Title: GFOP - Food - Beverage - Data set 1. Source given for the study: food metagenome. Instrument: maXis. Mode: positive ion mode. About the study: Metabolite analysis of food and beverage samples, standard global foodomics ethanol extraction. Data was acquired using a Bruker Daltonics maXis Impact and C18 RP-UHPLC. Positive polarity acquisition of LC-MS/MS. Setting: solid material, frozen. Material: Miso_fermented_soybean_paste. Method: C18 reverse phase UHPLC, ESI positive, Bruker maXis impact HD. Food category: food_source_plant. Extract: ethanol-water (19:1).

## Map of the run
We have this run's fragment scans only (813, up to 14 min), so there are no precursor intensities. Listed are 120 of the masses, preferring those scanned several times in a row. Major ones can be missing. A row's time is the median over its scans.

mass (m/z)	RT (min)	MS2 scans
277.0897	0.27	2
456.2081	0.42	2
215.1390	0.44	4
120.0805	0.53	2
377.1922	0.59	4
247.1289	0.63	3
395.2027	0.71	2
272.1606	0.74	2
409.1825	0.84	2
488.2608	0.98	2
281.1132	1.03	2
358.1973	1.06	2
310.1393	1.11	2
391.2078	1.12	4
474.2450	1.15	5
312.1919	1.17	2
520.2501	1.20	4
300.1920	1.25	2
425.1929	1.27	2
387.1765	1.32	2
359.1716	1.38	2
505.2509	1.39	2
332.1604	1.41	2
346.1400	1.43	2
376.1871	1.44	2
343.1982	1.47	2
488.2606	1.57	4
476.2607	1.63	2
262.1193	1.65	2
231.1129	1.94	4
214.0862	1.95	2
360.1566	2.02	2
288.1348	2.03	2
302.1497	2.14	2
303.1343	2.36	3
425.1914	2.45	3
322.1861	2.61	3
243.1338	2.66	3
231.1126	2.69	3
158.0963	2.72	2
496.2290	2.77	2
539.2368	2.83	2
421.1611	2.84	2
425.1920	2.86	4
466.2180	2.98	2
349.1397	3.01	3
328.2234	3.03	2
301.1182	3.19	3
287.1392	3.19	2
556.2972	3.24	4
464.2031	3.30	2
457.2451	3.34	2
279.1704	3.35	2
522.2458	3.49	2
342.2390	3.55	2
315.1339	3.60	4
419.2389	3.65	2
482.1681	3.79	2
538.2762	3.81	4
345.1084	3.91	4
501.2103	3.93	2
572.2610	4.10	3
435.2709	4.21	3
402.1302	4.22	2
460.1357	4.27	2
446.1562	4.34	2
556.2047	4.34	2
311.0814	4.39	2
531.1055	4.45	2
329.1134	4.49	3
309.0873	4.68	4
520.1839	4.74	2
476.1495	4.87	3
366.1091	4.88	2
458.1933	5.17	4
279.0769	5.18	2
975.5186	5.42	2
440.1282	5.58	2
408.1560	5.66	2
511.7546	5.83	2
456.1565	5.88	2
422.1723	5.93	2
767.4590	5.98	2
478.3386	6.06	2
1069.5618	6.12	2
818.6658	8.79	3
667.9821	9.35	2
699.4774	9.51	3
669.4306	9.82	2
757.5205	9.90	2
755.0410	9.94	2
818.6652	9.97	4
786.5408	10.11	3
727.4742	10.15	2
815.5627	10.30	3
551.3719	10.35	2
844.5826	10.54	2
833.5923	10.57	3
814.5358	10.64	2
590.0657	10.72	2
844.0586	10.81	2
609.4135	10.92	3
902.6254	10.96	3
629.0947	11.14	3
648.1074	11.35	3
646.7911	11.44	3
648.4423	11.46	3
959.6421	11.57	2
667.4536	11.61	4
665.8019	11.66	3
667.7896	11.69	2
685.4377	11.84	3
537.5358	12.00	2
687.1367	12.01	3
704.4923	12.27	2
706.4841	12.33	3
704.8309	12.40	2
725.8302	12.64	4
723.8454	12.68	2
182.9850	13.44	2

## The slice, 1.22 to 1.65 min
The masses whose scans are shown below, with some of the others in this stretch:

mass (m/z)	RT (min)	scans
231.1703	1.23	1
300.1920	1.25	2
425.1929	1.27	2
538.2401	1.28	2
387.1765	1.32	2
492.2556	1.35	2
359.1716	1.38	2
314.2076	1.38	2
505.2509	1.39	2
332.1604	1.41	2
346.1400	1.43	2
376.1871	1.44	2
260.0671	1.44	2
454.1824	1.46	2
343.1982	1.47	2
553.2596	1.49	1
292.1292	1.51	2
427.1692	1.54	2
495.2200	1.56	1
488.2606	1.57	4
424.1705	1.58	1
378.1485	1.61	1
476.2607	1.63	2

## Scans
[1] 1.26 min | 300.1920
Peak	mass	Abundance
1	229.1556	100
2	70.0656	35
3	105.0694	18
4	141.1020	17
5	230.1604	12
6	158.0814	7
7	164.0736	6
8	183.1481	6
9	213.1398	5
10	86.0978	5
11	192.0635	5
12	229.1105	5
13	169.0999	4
Ion C14H26N3O4+, likely [M+H]+ of C14H25N3O4; structure open.

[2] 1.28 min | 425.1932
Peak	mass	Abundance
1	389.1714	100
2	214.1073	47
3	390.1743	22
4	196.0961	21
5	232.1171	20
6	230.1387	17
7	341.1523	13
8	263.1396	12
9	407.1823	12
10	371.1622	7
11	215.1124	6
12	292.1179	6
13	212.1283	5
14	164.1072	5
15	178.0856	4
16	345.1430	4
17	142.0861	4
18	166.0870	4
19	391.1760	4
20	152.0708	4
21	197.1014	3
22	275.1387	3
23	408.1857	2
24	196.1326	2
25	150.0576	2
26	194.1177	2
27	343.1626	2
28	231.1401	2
Ion formula probably C20H29N2O8+. Confidence 0.52.
Peak assignments:
389.1714 C20H25N2O6+ (2 H2O lost)
292.1179 C15H18NO5+
263.1396 C14H19N2O3+
232.1171 C10H18NO5+
230.1387 C11H20NO4+
214.1073 C10H16NO4+
212.1283 C11H18NO3+
196.0961 C10H14NO3+
178.0856 C10H12NO2+
164.1072 C10H14NO+
142.0861 C7H12NO2+
Candidates for C20H28N2O8 [M+H]+, with the chance of each:
O=C(O)C(Cc1ccccc1)NC(=O)C1CCCN1CC1(O)OC(CO)C(O)C1O (in silico) 0.09
O=C(O)C(Cc1ccccc1)NC(=O)C1CCCN1CC(=O)C(O)C(O)C(O)CO (in silico) 0.04
something else 0.87

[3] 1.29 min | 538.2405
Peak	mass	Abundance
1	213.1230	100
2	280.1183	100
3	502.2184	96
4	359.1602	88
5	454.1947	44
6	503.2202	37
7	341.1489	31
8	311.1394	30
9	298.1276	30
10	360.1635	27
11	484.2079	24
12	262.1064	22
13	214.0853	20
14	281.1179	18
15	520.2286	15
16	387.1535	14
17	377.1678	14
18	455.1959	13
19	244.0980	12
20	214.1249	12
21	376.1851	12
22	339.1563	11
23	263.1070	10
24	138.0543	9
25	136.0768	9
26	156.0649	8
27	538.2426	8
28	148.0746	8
Ion C25H36N3O10+, likely [M+H]+ of C25H35N3O10; structure open. Confidence 0.92.
Peak assignments:
538.2426 C25H36N3O10+ (precursor)
520.2286 C25H34N3O9+ (H2O lost)
502.2184 C25H32N3O8+ (2 H2O lost)
484.2079 C25H30N3O7+ (3 H2O lost)
454.1947 C21H30N2O9+•
387.1535 C20H23N2O6+
377.1678 C16H27NO9+•
359.1602 C19H23N2O5+
341.1489 C19H21N2O4+
311.1394 C18H19N2O3+
298.1276 C14H20NO6+
281.1179 C18H17O3+
280.1183 C14H18NO5+
262.1064 C14H16NO4+
214.0853 C13H12NO2+
213.1230 C10H17N2O3+
156.0649 C7H10NO3+
148.0746 C9H10NO+
138.0543 C7H8NO2+
Candidates for C25H35N3O10 [M+H]+, with the chance of each:
O=C(CNC(Cc1ccc(O)cc1)C(=O)N1CCCC1C(=O)N1CCCC1C(=O)O)C(O)C(O)C(O)CO (in silico) 0.21
something else 0.79

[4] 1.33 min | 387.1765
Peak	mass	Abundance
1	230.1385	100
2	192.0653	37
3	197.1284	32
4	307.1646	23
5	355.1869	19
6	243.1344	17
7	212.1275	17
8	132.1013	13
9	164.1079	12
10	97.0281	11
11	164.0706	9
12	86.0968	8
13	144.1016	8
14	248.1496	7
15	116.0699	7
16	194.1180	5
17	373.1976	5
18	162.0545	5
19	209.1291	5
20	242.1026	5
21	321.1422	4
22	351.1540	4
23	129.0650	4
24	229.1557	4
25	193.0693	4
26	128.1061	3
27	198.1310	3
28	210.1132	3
Formula only (level 4): C17H26N2O8, [M+H]+.
Peak assignments:
351.1540 C17H23N2O6+ (2 H2O lost)
307.1646 C16H23N2O4+ (CH4O4 lost)
248.1496 C11H22NO5+
243.1344 C11H19N2O4+
242.1026 C11H16NO5+
230.1385 C11H20NO4+
212.1275 C11H18NO3+
209.1291 C11H17N2O2+
197.1284 C10H17N2O2+
194.1180 C11H16NO2+
192.0653 C10H10NO3+
164.0706 C9H10NO2+
162.0545 C9H8NO2+
144.1016 C7H14NO2+
132.1013 C6H14NO2+
129.0650 C5H9N2O2+
116.0699 C5H10NO2+
97.0281 C5H5O2+
86.0968 C5H12N+

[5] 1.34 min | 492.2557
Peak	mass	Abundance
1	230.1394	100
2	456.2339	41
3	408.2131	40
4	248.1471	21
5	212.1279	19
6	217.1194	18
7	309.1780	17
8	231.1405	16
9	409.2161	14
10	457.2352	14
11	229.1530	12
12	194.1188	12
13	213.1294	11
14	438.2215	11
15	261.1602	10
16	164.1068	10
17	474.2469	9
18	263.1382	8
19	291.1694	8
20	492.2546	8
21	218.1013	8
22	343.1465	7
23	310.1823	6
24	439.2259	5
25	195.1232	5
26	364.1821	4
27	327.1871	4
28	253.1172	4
Ion formula probably C21H38N3O10+. Confidence 0.63.
Peak assignments:
492.2546 C21H38N3O10+ (precursor)
456.2339 C21H34N3O8+ (2 H2O lost)
408.2131 C20H30N3O6+
263.1382 C14H19N2O3+
261.1602 C15H21N2O2+
253.1172 C12H17N2O4+
230.1394 C11H20NO4+
218.1013 C9H16NO5+
212.1279 C11H18NO3+
164.1068 C10H14NO+

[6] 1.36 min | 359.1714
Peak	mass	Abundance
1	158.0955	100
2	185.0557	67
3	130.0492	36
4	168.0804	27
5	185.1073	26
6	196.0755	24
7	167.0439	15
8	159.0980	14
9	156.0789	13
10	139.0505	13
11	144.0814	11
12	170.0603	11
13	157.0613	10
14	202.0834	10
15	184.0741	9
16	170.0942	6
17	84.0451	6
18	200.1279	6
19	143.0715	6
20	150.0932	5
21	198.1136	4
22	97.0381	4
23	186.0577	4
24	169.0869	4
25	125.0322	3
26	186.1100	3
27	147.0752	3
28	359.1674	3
Ion C18H23N4O4+, likely [M+H]+ of C18H22N4O4; structure open. Confidence 0.98.
Peak assignments:
359.1674 C18H23N4O4+ (precursor)
200.1279 C10H18NO3+
196.0755 C13H10NO+
185.1073 C12H13N2+
185.0557 C7H9N2O4+
170.0603 C11H8NO+
168.0804 C12H10N+
158.0955 C11H12N+
157.0613 C6H9N2O3+
144.0814 C10H10N+
139.0505 C6H7N2O2+
130.0492 C5H8NO3+
84.0451 C4H6NO+
Candidates for C18H22N4O4 [M+H]+, with the chance of each:
CC1NC(C(=O)NC(CCC(N)=O)C(=O)O)Cc2c1[nH]c1ccccc21 (in silico) 0.18
something else 0.82

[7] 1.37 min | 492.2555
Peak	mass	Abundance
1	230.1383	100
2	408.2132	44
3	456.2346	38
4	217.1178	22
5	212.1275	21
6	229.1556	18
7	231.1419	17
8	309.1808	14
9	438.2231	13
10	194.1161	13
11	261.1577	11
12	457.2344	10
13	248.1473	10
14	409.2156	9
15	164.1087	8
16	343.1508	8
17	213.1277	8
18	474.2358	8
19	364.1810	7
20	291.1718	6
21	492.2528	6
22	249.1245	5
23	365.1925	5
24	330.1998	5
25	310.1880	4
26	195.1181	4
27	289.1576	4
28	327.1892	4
Ion formula probably C21H38N3O10+. Confidence 0.63.
Peak assignments:
492.2528 C21H38N3O10+ (precursor)
456.2346 C21H34N3O8+ (2 H2O lost)
438.2231 C21H32N3O7+ (3 H2O lost)
408.2132 C20H30N3O6+
365.1925 C15H29N2O8+
309.1808 C16H25N2O4+
230.1383 C11H20NO4+
217.1178 C9H17N2O4+
213.1277 C15H17O+
212.1275 C11H18NO3+

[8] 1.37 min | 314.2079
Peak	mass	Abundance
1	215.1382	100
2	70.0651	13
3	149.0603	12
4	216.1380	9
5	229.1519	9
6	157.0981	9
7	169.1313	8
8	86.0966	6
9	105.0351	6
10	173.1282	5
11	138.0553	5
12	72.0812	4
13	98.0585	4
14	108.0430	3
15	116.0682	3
Ion C15H28N3O4+, likely [M+H]+ of C15H27N3O4; structure open. Confidence 0.95.
Peak assignments:
216.1380 C14H18NO+
215.1382 C10H19N2O3+ (C5H9NO lost)
173.1282 C8H17N2O2+
149.0603 C9H9O2+
138.0553 C7H8NO2+
86.0966 C5H12N+
72.0812 C4H10N+
70.0651 C4H8N+
Candidates for C15H27N3O4 [M+H]+, with the chance of each:
Val-Val-Pro, CC(C)C(N)C(=O)NC(C(=O)N1CCCC1C(=O)O)C(C)C 0.18
Val-Pro-Val, CC(C)C(N)C(=O)N1CCCC1C(=O)NC(C(=O)O)C(C)C 0.14
Pro-Val-Val, CC(C)C(NC(=O)C(NC(=O)C1CCCN1)C(C)C)C(=O)O 0.05
something else 0.63

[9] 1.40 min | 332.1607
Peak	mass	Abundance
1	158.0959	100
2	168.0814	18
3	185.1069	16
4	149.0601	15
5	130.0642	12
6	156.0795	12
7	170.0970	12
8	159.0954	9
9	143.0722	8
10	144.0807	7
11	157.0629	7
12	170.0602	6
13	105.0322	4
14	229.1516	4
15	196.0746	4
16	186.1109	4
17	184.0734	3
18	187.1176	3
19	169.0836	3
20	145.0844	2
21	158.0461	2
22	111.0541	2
Ion C17H22N3O4+, likely [M+H]+ of C17H21N3O4; structure open. Confidence 0.94.
Peak assignments:
185.1069 C12H13N2+
170.0970 C12H12N+
170.0602 C11H8NO+
168.0814 C12H10N+
158.0959 C11H12N+
149.0601 C9H9O2+
144.0807 C10H10N+
130.0642 C9H8N+
Candidates for C17H21N3O4 [M+H]+, with the chance of each:
CC1NC(C(=O)NC(C(=O)O)C(C)O)Cc2c1[nH]c1ccccc21 (in silico) 0.20
something else 0.80

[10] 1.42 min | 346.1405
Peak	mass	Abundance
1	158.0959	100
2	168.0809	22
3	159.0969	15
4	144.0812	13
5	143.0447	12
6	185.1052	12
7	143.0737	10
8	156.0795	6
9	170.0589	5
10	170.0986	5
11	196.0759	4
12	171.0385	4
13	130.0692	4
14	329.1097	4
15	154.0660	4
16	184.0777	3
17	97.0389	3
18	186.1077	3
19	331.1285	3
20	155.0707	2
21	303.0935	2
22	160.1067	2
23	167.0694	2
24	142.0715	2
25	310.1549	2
Ion C17H20N3O5+, likely [M+H]+ of C17H19N3O5; structure open. Confidence 0.98. Likely class: Carboxylic acids and derivatives.
Peak assignments:
170.0589 C11H8NO+
168.0809 C12H10N+
158.0959 C11H12N+
144.0812 C10H10N+
143.0447 C5H7N2O3+
Candidates for C17H19N3O5 [M+H]+, with the chance of each:
CC1NC(C(=O)NC(CC(=O)O)C(=O)O)Cc2c1[nH]c1ccccc21 (in silico) 0.22
something else 0.78

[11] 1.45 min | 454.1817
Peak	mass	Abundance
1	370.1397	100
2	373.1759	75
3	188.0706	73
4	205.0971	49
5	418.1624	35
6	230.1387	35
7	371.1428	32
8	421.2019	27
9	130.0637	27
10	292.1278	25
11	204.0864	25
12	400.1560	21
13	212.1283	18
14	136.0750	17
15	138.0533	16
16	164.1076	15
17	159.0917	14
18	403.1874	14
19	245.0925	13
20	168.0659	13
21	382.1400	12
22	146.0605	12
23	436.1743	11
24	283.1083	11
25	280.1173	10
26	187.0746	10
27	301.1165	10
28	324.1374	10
Losses from the precursor: C6H10O5 to 292.1278. Low-mass fragments fit 159.0917 C10H11N2+. No confident formula. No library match.

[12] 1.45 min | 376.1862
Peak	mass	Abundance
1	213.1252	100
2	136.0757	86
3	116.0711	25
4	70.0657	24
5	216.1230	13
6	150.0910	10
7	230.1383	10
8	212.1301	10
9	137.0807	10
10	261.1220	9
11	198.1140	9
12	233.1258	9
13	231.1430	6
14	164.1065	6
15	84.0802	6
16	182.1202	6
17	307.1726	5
The ion is C19H26N3O5+. May be an in-source fragment. Confidence 1.00.
Peak assignments:
230.1383 C11H20NO4+
216.1230 C10H18NO4+
213.1252 C13H15N3+•
212.1301 C14H16N2+•
164.1065 C10H14NO+
150.0910 C9H12NO+
136.0757 C8H10NO+
116.0711 C5H10NO2+
84.0802 C5H10N+
70.0657 C4H8N+

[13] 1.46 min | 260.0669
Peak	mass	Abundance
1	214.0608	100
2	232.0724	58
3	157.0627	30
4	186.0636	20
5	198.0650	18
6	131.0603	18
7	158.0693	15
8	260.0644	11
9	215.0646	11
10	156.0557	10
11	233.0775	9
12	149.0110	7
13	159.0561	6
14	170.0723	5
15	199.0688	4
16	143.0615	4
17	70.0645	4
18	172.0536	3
Ion C12H10N3O4+, likely [M+H]+ of C12H9N3O4; structure open. Confidence 0.99.
Peak assignments:
260.0644 C12H10N3O4+ (precursor)
214.0608 C11H8N3O2+ (CH2O2 lost)
198.0650 C11H8N3O+ (CH2O3 lost)
157.0627 C9H7N3+•
156.0557 C9H6N3+
131.0603 C8H7N2+

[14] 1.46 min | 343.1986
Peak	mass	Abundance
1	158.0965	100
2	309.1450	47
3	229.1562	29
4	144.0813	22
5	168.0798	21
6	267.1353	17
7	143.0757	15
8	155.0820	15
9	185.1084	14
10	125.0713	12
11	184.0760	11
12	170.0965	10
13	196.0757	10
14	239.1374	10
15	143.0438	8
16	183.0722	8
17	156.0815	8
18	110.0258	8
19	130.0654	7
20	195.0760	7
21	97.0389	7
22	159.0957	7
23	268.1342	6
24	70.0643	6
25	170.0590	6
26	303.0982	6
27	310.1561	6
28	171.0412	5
Low-mass fragments fit 158.0965 C11H12N+, 130.0654 C9H8N+. No confident formula. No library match.

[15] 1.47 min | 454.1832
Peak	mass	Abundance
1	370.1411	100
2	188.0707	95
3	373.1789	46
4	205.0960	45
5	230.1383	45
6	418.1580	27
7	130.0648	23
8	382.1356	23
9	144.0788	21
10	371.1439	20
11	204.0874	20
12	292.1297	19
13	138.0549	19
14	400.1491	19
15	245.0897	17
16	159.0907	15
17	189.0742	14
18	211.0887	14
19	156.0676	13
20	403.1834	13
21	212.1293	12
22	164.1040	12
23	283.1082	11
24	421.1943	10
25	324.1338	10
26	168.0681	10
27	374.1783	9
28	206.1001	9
Losses from the precursor: C6H10O5 to 292.1297. Low-mass fragments fit 138.0549 C7H8NO2+, 130.0648 C9H8N+. Commonly read as 130.0648 (indole methylene), though other structures fit. No confident formula. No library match.

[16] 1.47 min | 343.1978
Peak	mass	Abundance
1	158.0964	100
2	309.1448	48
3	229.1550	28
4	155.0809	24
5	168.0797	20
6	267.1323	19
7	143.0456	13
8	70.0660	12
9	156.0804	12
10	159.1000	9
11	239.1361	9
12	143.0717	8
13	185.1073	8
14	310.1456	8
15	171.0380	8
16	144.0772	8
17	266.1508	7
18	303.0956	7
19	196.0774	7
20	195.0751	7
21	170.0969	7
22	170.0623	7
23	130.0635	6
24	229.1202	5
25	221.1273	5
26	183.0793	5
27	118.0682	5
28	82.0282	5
Ion formula probably C15H27N4O5+. This ion alone may not settle the call. Confidence 0.53.
Peak assignments:
229.1550 C11H21N2O3+
221.1273 C12H17N2O2+
185.1073 C12H13N2+
183.0793 C13H11O+
170.0969 C12H12N+
168.0797 C12H10N+
158.0964 C11H12N+
156.0804 C11H10N+
155.0809 C7H11N2O2+
144.0772 C5H10N3O2+
143.0456 C5H7N2O3+
82.0282 C4H4NO+
70.0660 C4H8N+

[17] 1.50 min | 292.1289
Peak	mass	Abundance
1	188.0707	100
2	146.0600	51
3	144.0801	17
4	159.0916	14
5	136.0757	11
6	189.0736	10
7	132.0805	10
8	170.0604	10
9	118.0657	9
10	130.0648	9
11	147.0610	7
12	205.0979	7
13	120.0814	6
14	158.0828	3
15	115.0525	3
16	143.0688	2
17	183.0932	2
Tentatively NC(CO)C(=O)NC(Cc1c[nH]c2ccccc12)C(=O)O or a related isomer (C14H17N3O4, [M+H]+). Confidence 0.68.
Peak assignments:
205.0979 C11H13N2O2+ (C3H5NO2 lost)
188.0707 C11H10NO2+
170.0604 C11H8NO+
159.0916 C10H11N2+
146.0600 C9H8NO+
144.0801 C10H10N+
136.0757 C8H10NO+
132.0805 C9H10N+
130.0648 C9H8N+
120.0814 C8H10N+
118.0657 C8H8N+

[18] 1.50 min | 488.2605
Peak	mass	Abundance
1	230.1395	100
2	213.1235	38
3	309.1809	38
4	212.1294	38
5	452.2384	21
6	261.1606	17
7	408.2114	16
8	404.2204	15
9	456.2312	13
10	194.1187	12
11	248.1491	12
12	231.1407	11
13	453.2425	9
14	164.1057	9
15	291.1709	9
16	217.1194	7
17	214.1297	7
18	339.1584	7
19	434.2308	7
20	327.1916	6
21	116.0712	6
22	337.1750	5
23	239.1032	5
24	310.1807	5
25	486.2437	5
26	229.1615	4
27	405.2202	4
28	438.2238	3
Ion C22H38N3O9+, likely [M+H]+ of C22H37N3O9; structure open.

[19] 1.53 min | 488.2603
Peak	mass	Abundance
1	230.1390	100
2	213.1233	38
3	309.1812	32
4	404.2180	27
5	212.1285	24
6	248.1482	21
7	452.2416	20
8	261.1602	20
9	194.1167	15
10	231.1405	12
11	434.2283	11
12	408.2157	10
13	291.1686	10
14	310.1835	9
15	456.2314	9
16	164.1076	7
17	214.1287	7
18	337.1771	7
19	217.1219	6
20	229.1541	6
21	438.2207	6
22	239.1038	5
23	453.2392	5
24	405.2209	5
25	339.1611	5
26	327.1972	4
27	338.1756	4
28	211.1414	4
Ion C22H38N3O9+, likely [M+H]+ of C22H37N3O9; structure open. Confidence 0.81.
Peak assignments:
434.2283 C22H32N3O6+ (3 H2O lost)
404.2180 C21H30N3O5+
309.1812 C16H25N2O4+
261.1602 C15H21N2O2+
248.1482 C11H22NO5+
230.1390 C11H20NO4+
229.1541 C11H21N2O3+
217.1219 C14H17O2+
213.1233 C10H17N2O3+
212.1285 C11H18NO3+
194.1167 C11H16NO2+
164.1076 C10H14NO+
Candidates for C22H37N3O9 [M+H]+, with the chance of each:
CC(C)CC(NCC(=O)C(O)C(O)C(O)CO)C(=O)N1CCCC1C(=O)N1CCCC1C(=O)O (in silico) 0.09
CCC(C)C(NCC(=O)C(O)C(O)C(O)CO)C(=O)N1CCCC1C(=O)N1CCCC1C(=O)O (in silico) 0.05
something else 0.86

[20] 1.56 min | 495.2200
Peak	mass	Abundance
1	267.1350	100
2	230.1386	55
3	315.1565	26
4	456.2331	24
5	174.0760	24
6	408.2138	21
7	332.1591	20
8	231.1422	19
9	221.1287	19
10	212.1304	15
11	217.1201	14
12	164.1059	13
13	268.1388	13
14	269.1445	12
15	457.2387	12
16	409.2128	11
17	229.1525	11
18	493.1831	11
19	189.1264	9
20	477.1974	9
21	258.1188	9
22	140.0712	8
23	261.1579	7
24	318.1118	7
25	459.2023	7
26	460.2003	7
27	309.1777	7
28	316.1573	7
Losses from the precursor: C6H12O6 to 315.1565. Low-mass fragments fit 174.0760 C7H12NO4+. No confident formula. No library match.

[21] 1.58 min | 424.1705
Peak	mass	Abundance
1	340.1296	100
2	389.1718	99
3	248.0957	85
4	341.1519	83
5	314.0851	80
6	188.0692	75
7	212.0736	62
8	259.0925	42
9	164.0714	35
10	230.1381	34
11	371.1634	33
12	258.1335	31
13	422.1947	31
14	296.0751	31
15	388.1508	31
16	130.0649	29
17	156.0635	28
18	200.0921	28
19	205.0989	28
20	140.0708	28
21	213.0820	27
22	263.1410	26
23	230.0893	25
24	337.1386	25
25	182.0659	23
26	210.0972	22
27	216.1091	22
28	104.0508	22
Low-mass fragments fit 140.0708 C7H10NO2+, 130.0649 C9H8N+. Commonly read as 130.0649 (indole methylene), though other structures fit. No confident formula. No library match.

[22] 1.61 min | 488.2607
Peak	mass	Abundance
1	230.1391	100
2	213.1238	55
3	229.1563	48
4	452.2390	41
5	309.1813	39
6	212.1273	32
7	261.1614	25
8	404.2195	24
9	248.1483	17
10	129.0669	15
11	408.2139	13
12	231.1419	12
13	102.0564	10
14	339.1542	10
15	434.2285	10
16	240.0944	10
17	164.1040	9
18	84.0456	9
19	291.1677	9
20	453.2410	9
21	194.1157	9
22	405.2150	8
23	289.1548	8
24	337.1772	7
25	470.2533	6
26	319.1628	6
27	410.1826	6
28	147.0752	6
Ion C22H38N3O9+, likely [M+H]+ of C22H37N3O9; structure open. Confidence 0.91.
Peak assignments:
452.2390 C22H34N3O7+ (2 H2O lost)
434.2285 C22H32N3O6+ (3 H2O lost)
339.1542 C16H23N2O6+
309.1813 C16H25N2O4+
248.1483 C11H22NO5+
230.1391 C11H20NO4+
229.1563 C14H19N3+•
213.1238 C10H17N2O3+
212.1273 C11H18NO3+
Candidates for C22H37N3O9 [M+H]+, with the chance of each:
CC(C)CC(NCC(=O)C(O)C(O)C(O)CO)C(=O)N1CCCC1C(=O)N1CCCC1C(=O)O (in silico) 0.10
CCC(C)C(NCC(=O)C(O)C(O)C(O)CO)C(=O)N1CCCC1C(=O)N1CCCC1C(=O)O (in silico) 0.06
something else 0.84

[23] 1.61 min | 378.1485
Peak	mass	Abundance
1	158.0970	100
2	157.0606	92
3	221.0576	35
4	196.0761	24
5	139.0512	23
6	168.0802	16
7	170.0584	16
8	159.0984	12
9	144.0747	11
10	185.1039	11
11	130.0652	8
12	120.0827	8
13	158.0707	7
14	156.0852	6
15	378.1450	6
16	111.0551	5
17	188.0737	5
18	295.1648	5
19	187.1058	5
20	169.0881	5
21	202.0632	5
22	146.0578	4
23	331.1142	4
Low-mass fragments fit 158.0707 C9H8N3+, 157.0606 C6H9N2O3+, 130.0652 C9H8N+, 111.0551 C5H7N2O+. No confident formula. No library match.

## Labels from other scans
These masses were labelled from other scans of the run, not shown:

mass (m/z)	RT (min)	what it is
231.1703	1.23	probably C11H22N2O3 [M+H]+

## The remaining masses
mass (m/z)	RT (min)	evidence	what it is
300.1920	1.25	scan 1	probably C14H25N3O4 [M+H]+
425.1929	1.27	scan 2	tentatively C20H29N2O8+
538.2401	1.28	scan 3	probably C25H35N3O10 [M+H]+
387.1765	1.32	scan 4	probably C17H26N2O8 [M+H]+
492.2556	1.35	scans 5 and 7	tentatively C21H38N3O10+
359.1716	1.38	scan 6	probably C18H22N4O4 [M+H]+
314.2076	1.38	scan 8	probably C15H27N3O4 [M+H]+
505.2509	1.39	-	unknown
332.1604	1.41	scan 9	probably C17H21N3O4 [M+H]+
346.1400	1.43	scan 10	probably C17H19N3O5 [M+H]+
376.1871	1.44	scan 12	C19H26N3O5+
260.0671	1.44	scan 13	probably C12H9N3O4 [M+H]+
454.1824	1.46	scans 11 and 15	unknown
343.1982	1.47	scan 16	tentatively C15H27N4O5+
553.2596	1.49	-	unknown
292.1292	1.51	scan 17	tentatively NC(CO)C(=O)NC(Cc1c[nH]c2ccccc12)C(=O)O or an isomer, C14H17N3O4 [M+H]+
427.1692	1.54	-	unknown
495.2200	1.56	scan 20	unknown
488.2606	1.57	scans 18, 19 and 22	probably C22H37N3O9 [M+H]+
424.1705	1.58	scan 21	unknown
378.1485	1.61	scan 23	unknown
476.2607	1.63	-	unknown